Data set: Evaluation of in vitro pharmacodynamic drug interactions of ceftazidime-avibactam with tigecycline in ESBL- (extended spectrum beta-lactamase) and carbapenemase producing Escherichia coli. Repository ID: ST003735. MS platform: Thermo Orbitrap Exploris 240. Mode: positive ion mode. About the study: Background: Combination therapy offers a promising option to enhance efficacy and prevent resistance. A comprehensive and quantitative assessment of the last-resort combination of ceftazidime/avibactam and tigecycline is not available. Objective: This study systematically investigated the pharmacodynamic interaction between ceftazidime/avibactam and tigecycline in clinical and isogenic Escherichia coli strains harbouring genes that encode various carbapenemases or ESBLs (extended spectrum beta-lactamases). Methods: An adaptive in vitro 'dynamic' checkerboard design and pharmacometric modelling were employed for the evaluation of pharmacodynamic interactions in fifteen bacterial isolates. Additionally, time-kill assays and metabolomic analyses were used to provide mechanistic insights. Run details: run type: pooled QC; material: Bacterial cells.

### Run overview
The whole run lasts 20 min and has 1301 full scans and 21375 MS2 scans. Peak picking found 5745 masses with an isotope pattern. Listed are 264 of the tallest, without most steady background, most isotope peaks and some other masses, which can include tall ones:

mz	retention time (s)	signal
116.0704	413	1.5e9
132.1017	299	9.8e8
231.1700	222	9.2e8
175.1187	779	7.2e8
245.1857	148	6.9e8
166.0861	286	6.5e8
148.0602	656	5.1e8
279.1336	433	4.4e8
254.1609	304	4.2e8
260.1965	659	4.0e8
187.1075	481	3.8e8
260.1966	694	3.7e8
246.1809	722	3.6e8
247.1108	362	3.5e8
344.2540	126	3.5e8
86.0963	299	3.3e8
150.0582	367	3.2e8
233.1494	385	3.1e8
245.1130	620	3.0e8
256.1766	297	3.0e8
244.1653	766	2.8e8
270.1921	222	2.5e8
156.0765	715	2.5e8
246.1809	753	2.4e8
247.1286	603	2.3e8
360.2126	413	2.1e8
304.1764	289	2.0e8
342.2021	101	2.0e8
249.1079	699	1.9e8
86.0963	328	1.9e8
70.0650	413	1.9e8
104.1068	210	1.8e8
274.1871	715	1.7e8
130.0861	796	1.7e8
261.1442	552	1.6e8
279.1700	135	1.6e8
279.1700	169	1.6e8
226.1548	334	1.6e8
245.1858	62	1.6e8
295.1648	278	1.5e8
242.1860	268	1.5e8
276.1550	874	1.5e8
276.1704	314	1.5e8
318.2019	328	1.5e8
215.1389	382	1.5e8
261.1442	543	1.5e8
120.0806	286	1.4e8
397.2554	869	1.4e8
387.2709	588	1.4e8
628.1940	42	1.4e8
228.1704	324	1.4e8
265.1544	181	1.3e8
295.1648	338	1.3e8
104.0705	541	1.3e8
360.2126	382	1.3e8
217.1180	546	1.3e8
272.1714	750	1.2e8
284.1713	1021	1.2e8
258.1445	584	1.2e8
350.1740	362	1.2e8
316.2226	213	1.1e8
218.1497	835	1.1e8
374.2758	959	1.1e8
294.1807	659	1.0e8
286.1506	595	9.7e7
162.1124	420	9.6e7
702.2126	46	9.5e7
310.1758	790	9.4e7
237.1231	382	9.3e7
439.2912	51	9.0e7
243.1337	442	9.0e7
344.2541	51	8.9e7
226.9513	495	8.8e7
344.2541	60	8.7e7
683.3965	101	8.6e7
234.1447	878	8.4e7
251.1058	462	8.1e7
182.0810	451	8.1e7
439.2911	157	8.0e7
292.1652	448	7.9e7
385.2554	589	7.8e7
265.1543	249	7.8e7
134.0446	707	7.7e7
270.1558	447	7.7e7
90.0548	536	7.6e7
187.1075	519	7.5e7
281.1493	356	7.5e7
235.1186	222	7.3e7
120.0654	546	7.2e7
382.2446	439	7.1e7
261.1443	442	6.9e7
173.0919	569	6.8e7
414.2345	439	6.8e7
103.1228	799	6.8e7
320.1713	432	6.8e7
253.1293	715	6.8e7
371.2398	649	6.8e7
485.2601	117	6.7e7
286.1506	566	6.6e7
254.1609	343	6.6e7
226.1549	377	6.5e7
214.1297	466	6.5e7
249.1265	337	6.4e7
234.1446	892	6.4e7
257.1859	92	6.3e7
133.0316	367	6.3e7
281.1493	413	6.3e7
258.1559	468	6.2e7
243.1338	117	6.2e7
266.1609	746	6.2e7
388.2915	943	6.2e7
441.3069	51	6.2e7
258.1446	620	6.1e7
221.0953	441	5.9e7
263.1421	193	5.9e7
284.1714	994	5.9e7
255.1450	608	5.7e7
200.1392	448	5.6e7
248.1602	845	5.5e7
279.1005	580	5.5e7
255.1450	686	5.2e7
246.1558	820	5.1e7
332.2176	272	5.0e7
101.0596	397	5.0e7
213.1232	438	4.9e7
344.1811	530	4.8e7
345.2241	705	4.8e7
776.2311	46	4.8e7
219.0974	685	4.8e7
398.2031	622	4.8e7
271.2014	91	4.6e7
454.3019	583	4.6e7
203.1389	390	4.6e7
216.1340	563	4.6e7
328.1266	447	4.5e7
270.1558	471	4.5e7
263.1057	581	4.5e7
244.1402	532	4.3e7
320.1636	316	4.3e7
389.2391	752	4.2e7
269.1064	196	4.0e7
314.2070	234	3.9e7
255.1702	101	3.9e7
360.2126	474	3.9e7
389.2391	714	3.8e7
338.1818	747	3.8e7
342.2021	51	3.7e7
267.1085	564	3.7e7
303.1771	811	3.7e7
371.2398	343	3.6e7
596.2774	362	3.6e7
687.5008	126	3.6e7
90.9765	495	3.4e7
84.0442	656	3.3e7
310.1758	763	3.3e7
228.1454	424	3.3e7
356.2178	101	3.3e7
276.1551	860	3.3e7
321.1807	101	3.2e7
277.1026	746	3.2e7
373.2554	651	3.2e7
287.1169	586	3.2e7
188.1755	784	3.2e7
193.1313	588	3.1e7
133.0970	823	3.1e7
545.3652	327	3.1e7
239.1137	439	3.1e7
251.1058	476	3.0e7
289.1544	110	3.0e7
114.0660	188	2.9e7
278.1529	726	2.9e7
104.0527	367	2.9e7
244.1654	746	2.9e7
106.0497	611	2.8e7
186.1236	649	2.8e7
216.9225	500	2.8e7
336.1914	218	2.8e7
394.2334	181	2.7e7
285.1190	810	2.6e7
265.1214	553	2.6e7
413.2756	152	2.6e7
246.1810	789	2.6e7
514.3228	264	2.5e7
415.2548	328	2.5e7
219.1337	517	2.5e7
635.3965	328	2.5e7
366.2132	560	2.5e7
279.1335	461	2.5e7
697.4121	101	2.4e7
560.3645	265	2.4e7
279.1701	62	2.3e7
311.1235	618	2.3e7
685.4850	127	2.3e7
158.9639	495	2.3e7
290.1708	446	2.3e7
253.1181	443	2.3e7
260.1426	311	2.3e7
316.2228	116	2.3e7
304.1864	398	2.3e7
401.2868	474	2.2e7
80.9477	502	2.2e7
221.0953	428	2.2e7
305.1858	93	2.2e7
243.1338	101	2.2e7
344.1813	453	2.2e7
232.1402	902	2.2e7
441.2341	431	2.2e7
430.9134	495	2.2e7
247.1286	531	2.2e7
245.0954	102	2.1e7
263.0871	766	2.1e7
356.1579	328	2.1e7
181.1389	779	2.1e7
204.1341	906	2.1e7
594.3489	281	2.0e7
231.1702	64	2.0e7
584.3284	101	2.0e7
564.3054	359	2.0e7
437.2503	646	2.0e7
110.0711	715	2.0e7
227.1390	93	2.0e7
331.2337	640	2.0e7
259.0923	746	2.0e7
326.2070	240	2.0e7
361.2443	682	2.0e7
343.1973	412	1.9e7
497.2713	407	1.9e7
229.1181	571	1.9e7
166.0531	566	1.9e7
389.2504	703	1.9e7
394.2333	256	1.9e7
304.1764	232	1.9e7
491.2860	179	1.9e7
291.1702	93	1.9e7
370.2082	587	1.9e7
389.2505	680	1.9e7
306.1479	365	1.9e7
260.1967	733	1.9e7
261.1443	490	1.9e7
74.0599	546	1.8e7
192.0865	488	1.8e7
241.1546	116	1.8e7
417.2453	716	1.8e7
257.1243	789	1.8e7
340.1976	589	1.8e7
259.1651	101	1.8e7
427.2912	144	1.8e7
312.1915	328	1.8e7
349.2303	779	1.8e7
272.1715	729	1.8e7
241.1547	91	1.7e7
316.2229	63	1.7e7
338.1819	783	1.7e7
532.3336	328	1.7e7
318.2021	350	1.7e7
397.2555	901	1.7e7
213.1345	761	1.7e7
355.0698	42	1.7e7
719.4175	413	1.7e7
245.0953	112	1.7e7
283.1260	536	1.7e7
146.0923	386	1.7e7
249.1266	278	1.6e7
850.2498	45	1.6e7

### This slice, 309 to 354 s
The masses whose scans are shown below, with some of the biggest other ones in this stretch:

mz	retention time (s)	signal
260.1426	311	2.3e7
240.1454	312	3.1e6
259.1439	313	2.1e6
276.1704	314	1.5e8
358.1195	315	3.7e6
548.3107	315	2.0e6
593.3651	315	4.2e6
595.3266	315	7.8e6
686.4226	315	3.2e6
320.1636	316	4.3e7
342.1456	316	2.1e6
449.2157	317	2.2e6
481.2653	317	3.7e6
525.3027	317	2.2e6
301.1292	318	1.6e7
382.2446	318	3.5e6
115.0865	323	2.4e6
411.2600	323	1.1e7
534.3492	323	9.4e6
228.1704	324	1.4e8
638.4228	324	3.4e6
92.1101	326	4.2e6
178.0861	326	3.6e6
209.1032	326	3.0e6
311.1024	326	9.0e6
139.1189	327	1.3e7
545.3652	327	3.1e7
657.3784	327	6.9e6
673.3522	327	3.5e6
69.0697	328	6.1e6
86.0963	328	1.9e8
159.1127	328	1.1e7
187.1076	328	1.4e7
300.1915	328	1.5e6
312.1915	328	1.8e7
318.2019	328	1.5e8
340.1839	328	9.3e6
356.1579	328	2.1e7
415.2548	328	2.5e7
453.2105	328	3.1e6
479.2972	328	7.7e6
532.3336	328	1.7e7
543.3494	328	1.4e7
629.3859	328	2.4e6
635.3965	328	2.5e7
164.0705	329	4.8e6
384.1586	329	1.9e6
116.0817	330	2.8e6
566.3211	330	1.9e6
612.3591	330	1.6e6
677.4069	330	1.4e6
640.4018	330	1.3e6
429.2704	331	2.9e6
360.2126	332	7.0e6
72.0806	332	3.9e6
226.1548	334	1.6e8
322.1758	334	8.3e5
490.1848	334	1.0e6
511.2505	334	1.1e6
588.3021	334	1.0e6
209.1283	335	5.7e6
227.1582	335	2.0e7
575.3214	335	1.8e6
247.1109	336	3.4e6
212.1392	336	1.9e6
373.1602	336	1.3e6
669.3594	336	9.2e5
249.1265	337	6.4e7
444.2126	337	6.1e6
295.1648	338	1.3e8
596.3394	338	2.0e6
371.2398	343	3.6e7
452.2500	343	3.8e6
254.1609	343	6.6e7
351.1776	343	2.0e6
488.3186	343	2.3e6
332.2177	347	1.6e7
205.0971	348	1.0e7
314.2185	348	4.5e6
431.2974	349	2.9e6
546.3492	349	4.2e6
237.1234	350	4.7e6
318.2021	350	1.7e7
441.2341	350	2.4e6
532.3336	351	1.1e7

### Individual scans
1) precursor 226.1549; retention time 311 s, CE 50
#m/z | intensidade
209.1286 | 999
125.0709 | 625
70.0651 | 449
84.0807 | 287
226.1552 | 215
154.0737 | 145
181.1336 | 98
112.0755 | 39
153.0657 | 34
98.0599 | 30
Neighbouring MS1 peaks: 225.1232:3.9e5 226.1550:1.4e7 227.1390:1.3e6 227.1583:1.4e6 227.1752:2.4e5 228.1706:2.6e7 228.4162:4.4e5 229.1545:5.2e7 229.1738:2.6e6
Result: Likely formula C11H19N3O2 ([M+H]+, ion C11H20N3O2+). Confidence 0.83. Likely class: Carboxylic acids and derivatives.
Peak assignments:
  70.0651 = C4H8N+
  84.0807 = C5H10N+
  125.0709 = C6H9N2O+
  154.0737 = C7H10N2O2+•
  181.1336 = C10H17N2O+ (CH3NO lost)
  209.1286 = C11H17N2O2+ (NH3 lost)
  226.1552 = C11H20N3O2+ (precursor)

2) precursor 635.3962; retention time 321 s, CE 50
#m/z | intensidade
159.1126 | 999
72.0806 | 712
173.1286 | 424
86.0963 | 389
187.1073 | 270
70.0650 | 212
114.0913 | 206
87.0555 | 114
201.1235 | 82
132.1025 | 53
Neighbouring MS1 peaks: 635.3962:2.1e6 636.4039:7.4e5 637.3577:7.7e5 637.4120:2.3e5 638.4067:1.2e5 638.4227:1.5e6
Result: Likely formula C14H27N3O5 ([2M+H]+, ion C28H55N6O10+). Another ion of the same compound would help confirm this. Confidence 0.72.
Peak assignments:
  70.0650 = C4H8N+
  72.0806 = C4H10N+
  86.0963 = C5H12N+
  87.0555 = C3H7N2O+
  114.0913 = C6H12NO+
  132.1025 = C6H14NO2+
  159.1126 = C7H15N2O2+
  173.1286 = C8H17N2O2+
  187.1073 = C8H15N2O3+
  201.1235 = C9H17N2O3+

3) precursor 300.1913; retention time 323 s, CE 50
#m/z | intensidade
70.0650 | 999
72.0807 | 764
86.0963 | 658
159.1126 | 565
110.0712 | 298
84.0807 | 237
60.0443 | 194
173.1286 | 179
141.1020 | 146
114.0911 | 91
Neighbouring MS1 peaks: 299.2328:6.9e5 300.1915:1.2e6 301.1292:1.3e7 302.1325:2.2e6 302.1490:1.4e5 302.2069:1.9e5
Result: Tentative composition C14H26N3O4+. Confidence 0.79.
Peak assignments:
  60.0443 = C2H6NO+
  70.0650 = C4H8N+
  72.0807 = C4H10N+
  84.0807 = C5H10N+
  86.0963 = C5H12N+
  110.0712 = C5H8N3+
  114.0911 = C6H12NO+
  141.1020 = C7H13N2O+
  159.1126 = C7H15N2O2+
  173.1286 = C8H17N2O2+

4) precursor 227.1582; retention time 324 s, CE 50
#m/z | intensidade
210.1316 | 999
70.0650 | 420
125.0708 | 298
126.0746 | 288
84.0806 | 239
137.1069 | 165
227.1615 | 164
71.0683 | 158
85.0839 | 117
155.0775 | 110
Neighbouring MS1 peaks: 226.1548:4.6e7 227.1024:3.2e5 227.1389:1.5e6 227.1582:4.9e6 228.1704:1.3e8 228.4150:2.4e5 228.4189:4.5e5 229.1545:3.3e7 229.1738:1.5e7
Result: Ion formula C11H20N3O2+; adduct and structure open. The selected precursor is its M+1 isotope peak.

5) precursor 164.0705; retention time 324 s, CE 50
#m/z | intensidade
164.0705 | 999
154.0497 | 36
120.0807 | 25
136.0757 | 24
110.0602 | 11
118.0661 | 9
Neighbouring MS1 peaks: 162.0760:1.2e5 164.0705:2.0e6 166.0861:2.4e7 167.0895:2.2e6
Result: Likely formula C9H9NO2 ([M+H]+, ion C9H10NO2+). Confidence 0.91.
Peak assignments:
  110.0602 = C6H8NO+ (C3H2O lost)
  120.0807 = C8H10N+ (CO2 lost)
  136.0757 = C8H10NO+ (CO lost)
  164.0705 = C9H10NO2+ (precursor)
Structure candidates for C9H9NO2 [M+H]+, most likely first:
  4-(aziridin-1-yl)benzoic acid, O=C(O)c1ccc(N2CC2)cc1: 0.10
  4,5-dihydro-1H-3,1-benzoxazepin-2-one, O=C1Nc2ccccc2CCO1: 0.04
  [(E)-2-(2-methyl-4-pyridinyl)ethenyl] formate, Cc1cc(C=COC=O)ccn1: 0.03
  not listed: 0.83

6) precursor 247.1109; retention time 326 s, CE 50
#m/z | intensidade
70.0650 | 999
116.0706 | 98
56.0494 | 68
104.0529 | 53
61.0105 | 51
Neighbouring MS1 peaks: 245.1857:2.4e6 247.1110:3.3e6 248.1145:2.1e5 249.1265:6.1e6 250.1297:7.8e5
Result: Likely Methionylproline, CSCCC(N)C(=O)N1CCCC1C(=O)O or a close isomer (C10H18N2O3S, [M+H]+). Confidence 0.73. Likely class: Carboxylic acids and derivatives.
Peak assignments:
  56.0494 = C3H6N+
  61.0105 = C2H5S+
  70.0650 = C4H8N+
  104.0529 = C4H10NS+
  116.0706 = C5H10NO2+

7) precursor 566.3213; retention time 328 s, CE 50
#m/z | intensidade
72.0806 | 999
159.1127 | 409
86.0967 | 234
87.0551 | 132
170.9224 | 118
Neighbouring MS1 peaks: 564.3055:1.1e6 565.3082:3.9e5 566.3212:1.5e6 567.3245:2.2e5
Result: Low-mass fragments fit 159.1127 C7H15N2O2+, 87.0551 C3H7N2O+, 86.0967 C5H12N+, 72.0806 C4H10N+. Tentative formulas, best first: C32H44N3O6+ 0.13.

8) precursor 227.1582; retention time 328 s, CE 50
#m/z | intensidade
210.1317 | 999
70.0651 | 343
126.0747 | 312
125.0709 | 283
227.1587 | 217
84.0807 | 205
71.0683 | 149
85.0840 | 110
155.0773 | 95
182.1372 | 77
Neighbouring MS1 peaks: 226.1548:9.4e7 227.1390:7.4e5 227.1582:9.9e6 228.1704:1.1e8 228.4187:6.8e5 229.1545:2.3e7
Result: Ion formula C11H20N3O2+; adduct and structure open. The selected precursor is its M+1 isotope peak.

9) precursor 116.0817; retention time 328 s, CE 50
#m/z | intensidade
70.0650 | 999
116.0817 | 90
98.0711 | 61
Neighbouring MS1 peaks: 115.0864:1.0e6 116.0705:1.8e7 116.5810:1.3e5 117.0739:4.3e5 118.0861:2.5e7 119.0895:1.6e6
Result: Likely formula C4H9N3O ([M+H]+, ion C4H10N3O+). The spectrum may be mixed.

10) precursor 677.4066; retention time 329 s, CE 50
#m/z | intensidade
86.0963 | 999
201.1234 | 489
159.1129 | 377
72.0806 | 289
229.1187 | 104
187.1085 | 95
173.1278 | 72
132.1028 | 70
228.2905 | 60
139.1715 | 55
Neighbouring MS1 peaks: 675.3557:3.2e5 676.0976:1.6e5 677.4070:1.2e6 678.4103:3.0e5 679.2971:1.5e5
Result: Low-mass fragments fit 173.1278 C8H17N2O2+, 159.1129 C7H15N2O2+, 86.0963 C5H12N+, 72.0806 C4H10N+. Tentative formulas, best first: C29H61N2O15+ 0.16; C40H58N2O5P+ 0.08.

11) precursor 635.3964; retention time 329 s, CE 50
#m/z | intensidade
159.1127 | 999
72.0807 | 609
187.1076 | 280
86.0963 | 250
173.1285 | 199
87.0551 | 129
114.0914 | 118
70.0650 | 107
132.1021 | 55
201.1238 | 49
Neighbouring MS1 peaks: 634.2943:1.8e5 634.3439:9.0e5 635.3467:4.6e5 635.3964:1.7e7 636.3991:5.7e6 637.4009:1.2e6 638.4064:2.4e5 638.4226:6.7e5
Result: Likely formula C14H27N3O5 ([2M+H]+, ion C28H55N6O10+). Another ion of the same compound would help confirm this. Confidence 0.90.
Peak assignments:
  70.0650 = C4H8N+
  72.0807 = C4H10N+
  86.0963 = C5H12N+
  87.0551 = C3H7N2O+
  114.0914 = C6H12NO+
  132.1021 = C6H14NO2+
  159.1127 = C7H15N2O2+
  173.1285 = C8H17N2O2+
  187.1076 = C8H15N2O3+
  201.1238 = C9H17N2O3+

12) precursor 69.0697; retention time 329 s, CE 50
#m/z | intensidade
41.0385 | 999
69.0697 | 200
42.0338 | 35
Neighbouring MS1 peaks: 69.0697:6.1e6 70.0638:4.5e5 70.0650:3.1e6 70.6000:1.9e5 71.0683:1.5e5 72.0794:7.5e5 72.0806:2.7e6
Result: Tentative composition C5H9+. Confidence 0.88.
Peak assignments:
  41.0385 = C3H5+ (C2H4 lost)
  69.0697 = C5H9+ (precursor)
Structure candidates for C5H10O [M+H-H2O]+, most likely first:
  2-methyl-3-buten-2-ol, C=CC(C)(C)O: 0.11
  PRENOL, CC(C)=CCO: 0.04
  not listed: 0.85

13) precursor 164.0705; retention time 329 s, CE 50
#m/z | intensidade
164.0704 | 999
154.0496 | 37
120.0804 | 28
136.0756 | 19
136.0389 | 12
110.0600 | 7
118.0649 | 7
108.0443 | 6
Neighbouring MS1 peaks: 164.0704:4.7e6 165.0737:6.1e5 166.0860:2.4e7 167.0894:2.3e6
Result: Ion formula C9H10NO2+; adduct and structure open. Confidence 1.00. Likely class: Pyridines and derivatives.
Peak assignments:
  108.0443 = C6H6NO+ (C3H4O lost)
  110.0600 = C6H8NO+ (C3H2O lost)
  118.0649 = C8H8N+ (CH2O2 lost)
  120.0804 = C8H10N+ (CO2 lost)
  136.0389 = C7H6NO2+ (C2H4 lost)
  136.0756 = C8H10NO+ (CO lost)
  164.0704 = C9H10NO2+ (precursor)
Structure candidates for C9H9NO2 [M+H]+, most likely first:
  2-cyclopropylpyridine-4-carboxylic acid, O=C(O)c1ccnc(C2CC2)c1: 0.19
  not listed: 0.81

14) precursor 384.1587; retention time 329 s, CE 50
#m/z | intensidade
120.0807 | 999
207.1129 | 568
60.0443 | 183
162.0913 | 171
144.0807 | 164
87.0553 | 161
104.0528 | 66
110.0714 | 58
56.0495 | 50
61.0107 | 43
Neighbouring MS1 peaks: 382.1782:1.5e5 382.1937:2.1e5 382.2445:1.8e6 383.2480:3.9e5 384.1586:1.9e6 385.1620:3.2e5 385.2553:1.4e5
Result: Likely Ser-Phe-Met, CSCCC(NC(=O)C(Cc1ccccc1)NC(=O)C(N)CO)C(=O)O or a close isomer (C17H25N3O5S, [M+H]+). Confidence 0.72. Likely class: Polypeptides.
Peak assignments:
  56.0495 = C3H6N+
  60.0443 = C2H6NO+
  61.0107 = C2H5S+
  87.0553 = C3H7N2O+
  104.0528 = C4H10NS+
  110.0714 = C5H8N3+
  120.0807 = C8H10N+
  144.0807 = C10H10N+
  162.0913 = C10H12NO+
  207.1129 = C11H15N2O2+

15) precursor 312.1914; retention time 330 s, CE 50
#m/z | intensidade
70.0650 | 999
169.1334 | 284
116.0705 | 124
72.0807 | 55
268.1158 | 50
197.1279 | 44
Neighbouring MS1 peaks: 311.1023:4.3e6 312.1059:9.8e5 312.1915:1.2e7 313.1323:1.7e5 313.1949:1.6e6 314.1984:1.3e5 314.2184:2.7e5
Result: [M+H]+ of C15H25N3O4; a weak lead is Pro-Val-Pro, CC(C)C(NC(=O)C1CCCN1)C(=O)N1CCCC1C(=O)O or something close to it. Confidence 0.64. Likely class: Carboxylic acids and derivatives.
Peak assignments:
  70.0650 = C4H8N+
  72.0807 = C4H10N+
  116.0705 = C5H10NO2+
  169.1334 = C9H17N2O+
  197.1279 = C10H17N2O2+

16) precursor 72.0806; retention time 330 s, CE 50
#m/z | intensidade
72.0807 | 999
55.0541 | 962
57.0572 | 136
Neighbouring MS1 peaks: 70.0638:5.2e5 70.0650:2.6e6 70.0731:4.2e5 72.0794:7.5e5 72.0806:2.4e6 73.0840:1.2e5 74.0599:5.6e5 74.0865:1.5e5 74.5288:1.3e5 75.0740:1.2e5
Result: Ion formula C4H10N+; adduct and structure open. May be an in-source fragment. Confidence 1.00.
Peak assignments:
  55.0541 = C4H7+ (NH3 lost)
  72.0807 = C4H10N+ (precursor)

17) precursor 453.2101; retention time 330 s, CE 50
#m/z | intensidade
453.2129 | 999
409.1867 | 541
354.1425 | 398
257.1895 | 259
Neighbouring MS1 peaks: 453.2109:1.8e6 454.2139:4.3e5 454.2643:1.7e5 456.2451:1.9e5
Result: Likely formula C19H34N4O6 ([M+K]+, ion C19H34KN4O6+). Another ion of the same compound would help confirm this. Confidence 0.77.
Peak assignments:
  354.1425 = C14H25KN3O5+ (C5H9NO lost)
  453.2129 = C19H34KN4O6+ (precursor)

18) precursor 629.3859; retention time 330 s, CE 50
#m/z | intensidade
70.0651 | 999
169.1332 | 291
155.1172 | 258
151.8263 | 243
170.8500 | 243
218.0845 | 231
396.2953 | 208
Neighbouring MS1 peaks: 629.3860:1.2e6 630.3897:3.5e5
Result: Low-mass fragments fit 169.1332 C9H17N2O+, 70.0651 C4H8N+.

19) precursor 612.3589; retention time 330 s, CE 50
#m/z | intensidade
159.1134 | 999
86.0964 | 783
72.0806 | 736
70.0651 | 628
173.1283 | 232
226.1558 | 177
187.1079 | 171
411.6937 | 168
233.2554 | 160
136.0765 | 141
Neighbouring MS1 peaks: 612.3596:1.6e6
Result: Low-mass fragments fit 173.1283 C8H17N2O2+, 86.0964 C5H12N+, 72.0806 C4H10N+, 70.0651 C4H8N+.

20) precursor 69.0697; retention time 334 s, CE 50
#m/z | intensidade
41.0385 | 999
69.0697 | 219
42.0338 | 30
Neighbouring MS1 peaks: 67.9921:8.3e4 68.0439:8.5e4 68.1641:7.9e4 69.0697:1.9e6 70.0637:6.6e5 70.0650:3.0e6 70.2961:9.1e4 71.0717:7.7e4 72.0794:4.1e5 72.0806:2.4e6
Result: Tentative composition C5H9+. Confidence 0.88.
Peak assignments:
  41.0385 = C3H5+ (C2H4 lost)
  69.0697 = C5H9+ (precursor)
Structure candidates for C5H10O [M+H-H2O]+, most likely first:
  2-methyl-3-buten-2-ol, C=CC(C)(C)O: 0.11
  PRENOL, CC(C)=CCO: 0.04
  not listed: 0.85

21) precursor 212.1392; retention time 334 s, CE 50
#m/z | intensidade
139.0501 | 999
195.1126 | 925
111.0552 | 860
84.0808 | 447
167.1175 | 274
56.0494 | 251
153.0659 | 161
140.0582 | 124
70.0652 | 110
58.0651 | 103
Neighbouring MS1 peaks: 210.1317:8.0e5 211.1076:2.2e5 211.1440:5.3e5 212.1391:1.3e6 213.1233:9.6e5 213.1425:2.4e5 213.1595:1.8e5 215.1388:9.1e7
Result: Likely formula C10H17N3O2 ([M+H]+, ion C10H18N3O2+). Confidence 0.81.
Peak assignments:
  56.0494 = C3H6N+
  58.0651 = C3H8N+
  70.0652 = C4H8N+
  84.0808 = C5H10N+
  111.0552 = C5H7N2O+
  139.0501 = C6H7N2O2+ (C4H11N lost)
  140.0582 = C6H8N2O2+•
  153.0659 = C7H9N2O2+ (C3H9N lost)
  167.1175 = C9H15N2O+ (CH3NO lost)
  195.1126 = C10H15N2O2+ (NH3 lost)

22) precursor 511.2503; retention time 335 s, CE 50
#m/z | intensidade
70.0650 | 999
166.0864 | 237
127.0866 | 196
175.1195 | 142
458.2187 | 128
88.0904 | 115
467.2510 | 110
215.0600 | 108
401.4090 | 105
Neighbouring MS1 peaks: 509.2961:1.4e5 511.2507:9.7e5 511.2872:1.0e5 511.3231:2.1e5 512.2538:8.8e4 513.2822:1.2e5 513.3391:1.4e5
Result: Likely formula C22H34N6O8 ([M+H]+, ion C22H35N6O8+). Confidence 0.93. Likely class: Polypeptides. A better scan would help confirm this.
Peak assignments:
  70.0650 = C4H8N+
  127.0866 = C6H11N2O+
  166.0864 = C9H12NO2+
  175.1195 = C6H15N4O2+
Structure candidates for C22H34N6O8 [M+H]+, most likely first:
  CC(NC(=O)C1CCCN1C(=O)CNC(=O)C1CC(O)CN1C(=O)C1CCCN1C(=O)CN)C(=O)O: 0.48
  not listed: 0.52

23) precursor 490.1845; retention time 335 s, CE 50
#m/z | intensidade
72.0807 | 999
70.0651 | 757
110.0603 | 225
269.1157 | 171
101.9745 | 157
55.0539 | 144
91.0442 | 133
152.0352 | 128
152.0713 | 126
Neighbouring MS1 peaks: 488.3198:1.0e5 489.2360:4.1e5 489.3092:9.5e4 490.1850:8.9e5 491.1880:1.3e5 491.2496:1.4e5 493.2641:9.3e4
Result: Low-mass fragments fit 110.0603 C6H8NO+, 72.0807 C4H10N+, 70.0651 C4H8N+, 55.0539 C4H7+.

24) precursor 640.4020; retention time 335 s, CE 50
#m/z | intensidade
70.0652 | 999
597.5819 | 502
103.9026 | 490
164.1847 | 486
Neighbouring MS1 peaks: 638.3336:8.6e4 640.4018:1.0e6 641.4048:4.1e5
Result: Comes out with scan 15, and together they fit one molecule, C15H25N3O4, as [M+H]+ there and [2M+NH4]+ here. That would make the ion C30H54N7O8+.

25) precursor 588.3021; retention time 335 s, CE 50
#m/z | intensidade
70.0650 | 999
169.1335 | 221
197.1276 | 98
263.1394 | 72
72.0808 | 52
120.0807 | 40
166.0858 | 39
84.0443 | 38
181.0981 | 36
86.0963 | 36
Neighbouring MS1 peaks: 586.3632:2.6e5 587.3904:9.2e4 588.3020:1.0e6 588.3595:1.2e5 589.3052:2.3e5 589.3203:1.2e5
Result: [M+H]+ of C29H41N5O8; a weak lead is CC(C)C(NC(=O)C1CCCN1)C(=O)NC(CCC(=O)O)C(=O)N1CCCC1C(=O)NC(Cc1ccccc1)C(=O)O or something close to it. Confidence 0.52.
Peak assignments:
  70.0650 = C4H8N+
  72.0808 = C4H10N+
  169.1335 = C9H17N2O+
  197.1276 = C10H17N2O2+
  263.1394 = C14H19N2O3+
Structure candidates for C29H41N5O8 [M+H]+, most likely first:
  CC(C)C(NC(=O)C1CCCN1)C(=O)NC(CCC(=O)O)C(=O)N1CCCC1C(=O)NC(Cc1ccccc1)C(=O)O: 0.39
  CC(C)C(N)C(=O)N1CCCC1C(=O)NC(CCC(=O)O)C(=O)N1CCCC1C(=O)NC(Cc1ccccc1)C(=O)O (in silico): 0.06
  not listed: 0.55

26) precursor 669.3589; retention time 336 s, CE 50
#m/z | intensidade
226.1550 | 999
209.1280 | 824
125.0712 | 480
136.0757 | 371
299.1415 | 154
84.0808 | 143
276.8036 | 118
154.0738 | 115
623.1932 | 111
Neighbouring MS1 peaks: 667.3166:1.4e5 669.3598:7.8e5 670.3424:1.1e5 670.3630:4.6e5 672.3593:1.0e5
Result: Low-mass fragments fit 136.0757 C8H10NO+, 125.0712 C6H9N2O+, 84.0808 C5H10N+.

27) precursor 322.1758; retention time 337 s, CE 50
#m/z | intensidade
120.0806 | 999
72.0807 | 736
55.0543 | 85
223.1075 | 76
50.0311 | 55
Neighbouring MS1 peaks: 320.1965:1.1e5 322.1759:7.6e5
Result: Likely Val-Phe-Gly, CC(C)C(N)C(=O)NC(Cc1ccccc1)C(=O)NCC(=O)O or a close isomer (C16H23N3O4, [M+H]+). Confidence 0.72. Likely class: Polypeptides.
Peak assignments:
  55.0543 = C4H7+
  72.0807 = C4H10N+
  120.0806 = C8H10N+
  223.1075 = C11H15N2O3+ (C5H9NO lost)

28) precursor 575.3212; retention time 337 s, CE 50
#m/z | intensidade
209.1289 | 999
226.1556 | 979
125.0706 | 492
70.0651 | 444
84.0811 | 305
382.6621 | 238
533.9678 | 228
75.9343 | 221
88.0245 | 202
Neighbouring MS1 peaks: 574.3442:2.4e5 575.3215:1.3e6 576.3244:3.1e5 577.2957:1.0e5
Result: Low-mass fragments fit 125.0706 C6H9N2O+, 84.0811 C5H10N+, 70.0651 C4H8N+.

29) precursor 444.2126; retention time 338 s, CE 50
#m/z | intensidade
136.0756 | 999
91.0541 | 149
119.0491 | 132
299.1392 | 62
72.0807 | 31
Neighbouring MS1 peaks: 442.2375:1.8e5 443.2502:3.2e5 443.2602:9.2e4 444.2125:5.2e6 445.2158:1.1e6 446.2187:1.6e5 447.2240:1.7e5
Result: Likely Tyr-Tyr-Val, CC(C)C(NC(=O)C(Cc1ccc(O)cc1)NC(=O)C(N)Cc1ccc(O)cc1)C(=O)O or a close isomer (C23H29N3O6, [M+H]+). Confidence 0.72. Likely class: Carboxylic acids and derivatives.
Peak assignments:
  91.0541 = C7H7+
  119.0491 = C8H7O+
  136.0756 = C8H10NO+
  299.1392 = C17H19N2O3+

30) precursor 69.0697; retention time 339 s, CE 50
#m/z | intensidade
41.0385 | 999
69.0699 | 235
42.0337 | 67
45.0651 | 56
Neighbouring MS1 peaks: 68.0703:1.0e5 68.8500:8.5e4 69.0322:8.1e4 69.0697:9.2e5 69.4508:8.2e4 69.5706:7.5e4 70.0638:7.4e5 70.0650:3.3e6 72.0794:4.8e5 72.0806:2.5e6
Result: Ion formula C5H9+; adduct and structure open. May be an in-source fragment. Confidence 0.95.
Peak assignments:
  41.0385 = C3H5+ (C2H4 lost)
  69.0699 = C5H9+ (precursor)

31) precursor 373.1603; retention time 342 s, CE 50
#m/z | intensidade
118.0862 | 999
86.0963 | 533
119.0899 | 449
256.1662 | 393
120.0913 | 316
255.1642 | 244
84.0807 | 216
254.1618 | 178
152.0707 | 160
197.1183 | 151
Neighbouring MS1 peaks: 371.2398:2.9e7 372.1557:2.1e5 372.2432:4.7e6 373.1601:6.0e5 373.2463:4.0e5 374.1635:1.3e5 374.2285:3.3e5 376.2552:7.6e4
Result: Low-mass fragments fit 152.0707 C8H10NO2+, 118.0862 C5H12NO2+, 86.0963 C5H12N+, 84.0807 C5H10N+.

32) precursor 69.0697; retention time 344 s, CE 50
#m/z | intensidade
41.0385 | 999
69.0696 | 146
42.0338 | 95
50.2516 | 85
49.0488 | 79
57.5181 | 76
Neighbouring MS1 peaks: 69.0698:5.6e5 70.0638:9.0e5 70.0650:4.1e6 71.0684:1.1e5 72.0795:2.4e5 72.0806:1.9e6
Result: Ion formula C5H9+; adduct and structure open. May be an in-source fragment. Confidence 0.95.
Peak assignments:
  41.0385 = C3H5+ (C2H4 lost)
  69.0696 = C5H9+ (precursor)

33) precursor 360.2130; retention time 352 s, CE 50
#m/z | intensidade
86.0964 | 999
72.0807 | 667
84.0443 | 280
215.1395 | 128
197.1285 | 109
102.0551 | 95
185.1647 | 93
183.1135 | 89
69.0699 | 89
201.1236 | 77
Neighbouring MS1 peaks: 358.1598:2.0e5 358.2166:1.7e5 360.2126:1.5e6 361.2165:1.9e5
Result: [M+H]+ of C16H29N3O6; a weak lead is Glu-Val-Leu, CC(C)CC(NC(=O)C(NC(=O)C(N)CCC(=O)O)C(C)C)C(=O)O or something close to it. Confidence 0.52. Likely class: Polypeptides.
Peak assignments:
  69.0699 = C5H9+
  72.0807 = C4H10N+
  84.0443 = C4H6NO+
  86.0964 = C5H12N+
  102.0551 = C4H8NO2+
  183.1135 = C9H15N2O2+
  185.1647 = C10H21N2O+
  197.1285 = C10H17N2O2+
  201.1236 = C9H17N2O3+
  215.1395 = C10H19N2O3+

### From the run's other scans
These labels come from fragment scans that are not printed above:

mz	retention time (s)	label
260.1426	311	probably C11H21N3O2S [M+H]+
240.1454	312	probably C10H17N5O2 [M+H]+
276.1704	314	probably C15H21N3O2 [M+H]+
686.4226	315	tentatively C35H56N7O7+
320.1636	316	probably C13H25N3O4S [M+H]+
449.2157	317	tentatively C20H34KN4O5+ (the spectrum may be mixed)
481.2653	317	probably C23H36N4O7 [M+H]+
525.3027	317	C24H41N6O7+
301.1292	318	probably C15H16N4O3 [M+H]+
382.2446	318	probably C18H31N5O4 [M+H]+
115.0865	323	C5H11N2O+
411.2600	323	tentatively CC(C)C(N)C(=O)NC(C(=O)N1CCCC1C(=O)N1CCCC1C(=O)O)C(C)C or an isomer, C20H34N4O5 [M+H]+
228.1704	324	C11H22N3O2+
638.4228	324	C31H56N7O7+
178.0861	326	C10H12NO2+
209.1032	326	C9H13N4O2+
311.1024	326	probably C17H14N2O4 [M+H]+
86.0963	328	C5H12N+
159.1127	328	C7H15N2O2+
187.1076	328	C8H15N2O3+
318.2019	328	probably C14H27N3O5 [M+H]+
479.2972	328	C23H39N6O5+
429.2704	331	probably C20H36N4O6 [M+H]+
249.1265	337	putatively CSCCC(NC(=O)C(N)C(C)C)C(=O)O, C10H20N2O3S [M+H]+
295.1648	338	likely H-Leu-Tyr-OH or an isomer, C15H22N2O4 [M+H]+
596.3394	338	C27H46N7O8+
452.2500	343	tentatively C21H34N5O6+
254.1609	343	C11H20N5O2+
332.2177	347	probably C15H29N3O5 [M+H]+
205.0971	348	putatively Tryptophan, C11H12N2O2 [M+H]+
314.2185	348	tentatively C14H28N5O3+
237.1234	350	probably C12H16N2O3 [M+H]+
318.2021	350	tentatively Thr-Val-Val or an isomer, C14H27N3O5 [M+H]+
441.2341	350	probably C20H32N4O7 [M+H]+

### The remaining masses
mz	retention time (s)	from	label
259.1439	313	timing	probably [M+H-NH3]+ of the molecule that gives 276.1704 (C15H21N3O2)
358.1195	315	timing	probably [M+K]+ of the molecule that gives 320.1636 (C13H25N3O4S)
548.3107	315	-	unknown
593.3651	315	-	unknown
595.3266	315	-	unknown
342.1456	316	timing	probably [M+Na]+ of the molecule that gives 320.1636 (C13H25N3O4S)
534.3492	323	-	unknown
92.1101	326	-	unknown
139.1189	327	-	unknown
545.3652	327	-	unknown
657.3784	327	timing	probably [2M+Na]+ of the molecule that gives 318.2019 (C14H27N3O5)
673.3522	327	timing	probably [2M+K]+ of the molecule that gives 318.2019 (C14H27N3O5)
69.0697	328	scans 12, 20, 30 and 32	tentatively C5H9+
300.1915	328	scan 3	tentatively C14H26N3O4+
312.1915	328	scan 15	tentatively Pro-Val-Pro or an isomer, C15H25N3O4 [M+H]+
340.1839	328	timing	probably [M+Na]+ of the molecule that gives 318.2019 (C14H27N3O5)
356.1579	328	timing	probably [M+K]+ of the molecule that gives 318.2019 (C14H27N3O5)
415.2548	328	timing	probably [M+H]+ of the molecule that gives 453.2105 (C19H34N4O6)
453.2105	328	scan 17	probably C19H34N4O6 [M+K]+
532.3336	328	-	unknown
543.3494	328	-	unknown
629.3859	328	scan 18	unknown
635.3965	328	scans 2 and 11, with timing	probably [2M+H]+ of the molecule that gives 318.2019 (C14H27N3O5)
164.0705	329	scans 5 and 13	probably C9H9NO2 [M+H]+
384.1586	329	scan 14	likely Ser-Phe-Met or an isomer, C17H25N3O5S [M+H]+
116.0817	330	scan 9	probably C4H9N3O [M+H]+ (the spectrum may be mixed)
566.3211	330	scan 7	unknown
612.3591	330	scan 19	unknown
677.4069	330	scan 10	unknown
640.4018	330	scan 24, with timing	probably [2M+NH4]+ of the molecule that gives 312.1915 (tentatively Pro-Val-Pro or an isomer)
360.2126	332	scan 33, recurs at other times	tentatively Glu-Val-Leu or an isomer, C16H29N3O6 [M+H]+ (perhaps background, or a peak's tail)
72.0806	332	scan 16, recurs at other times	C4H10N+ (perhaps background, or a peak's tail)
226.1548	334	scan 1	probably C11H19N3O2 [M+H]+
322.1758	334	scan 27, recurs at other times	likely Val-Phe-Gly or an isomer, C16H23N3O4 [M+H]+ (perhaps background, or a peak's tail)
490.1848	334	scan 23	unknown
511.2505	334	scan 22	probably C22H34N6O8 [M+H]+
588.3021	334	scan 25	tentatively CC(C)C(NC(=O)C1CCCN1)C(=O)NC(CCC(=O)O)C(=O)N1CCCC1C(=O)NC(Cc1ccccc1)C(=O)O or an isomer, C29H41N5O8 [M+H]+
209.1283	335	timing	probably [M+H-NH3]+ of the molecule that gives 226.1548 (C11H19N3O2)
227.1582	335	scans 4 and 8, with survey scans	probably an isotope peak of 226.1548
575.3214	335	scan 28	unknown
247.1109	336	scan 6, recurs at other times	likely Methionylproline or an isomer, C10H18N2O3S [M+H]+ (perhaps background, or a peak's tail)
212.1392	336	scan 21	probably C10H17N3O2 [M+H]+
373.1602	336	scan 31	unknown
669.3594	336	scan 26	unknown
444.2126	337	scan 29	likely Tyr-Tyr-Val or an isomer, C23H29N3O6 [M+H]+
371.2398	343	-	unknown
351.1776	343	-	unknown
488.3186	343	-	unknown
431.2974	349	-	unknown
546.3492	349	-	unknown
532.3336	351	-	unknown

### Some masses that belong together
- At 314 s, 2 masses probably come from one molecule, C15H21N3O2: 276.1704 [M+H]+ and 259.1439 [M+H-NH3]+.
- At 316 s, 3 masses probably come from one molecule, C13H25N3O4S: 320.1636 [M+H]+, 342.1456 [M+Na]+ and 358.1195 [M+K]+.
- At 328 s, 2 masses probably come from one molecule, tentatively Pro-Val-Pro or an isomer (C15H25N3O4): 312.1915 [M+H]+ and 640.4018 [2M+NH4]+.
- At 328 s, 2 masses probably come from one molecule, C19H34N4O6: 453.2105 [M+K]+ and 415.2548 [M+H]+.
- At 328 s, 6 masses probably come from one molecule, C14H27N3O5: 318.2019 [M+H]+, 340.1839 [M+Na]+, 356.1579 [M+K]+, 635.3965 [2M+H]+, 657.3784 [2M+Na]+ and 673.3522 [2M+K]+.
- At 334 s, 2 masses probably come from one molecule, C11H19N3O2: 226.1548 [M+H]+ and 209.1283 [M+H-NH3]+.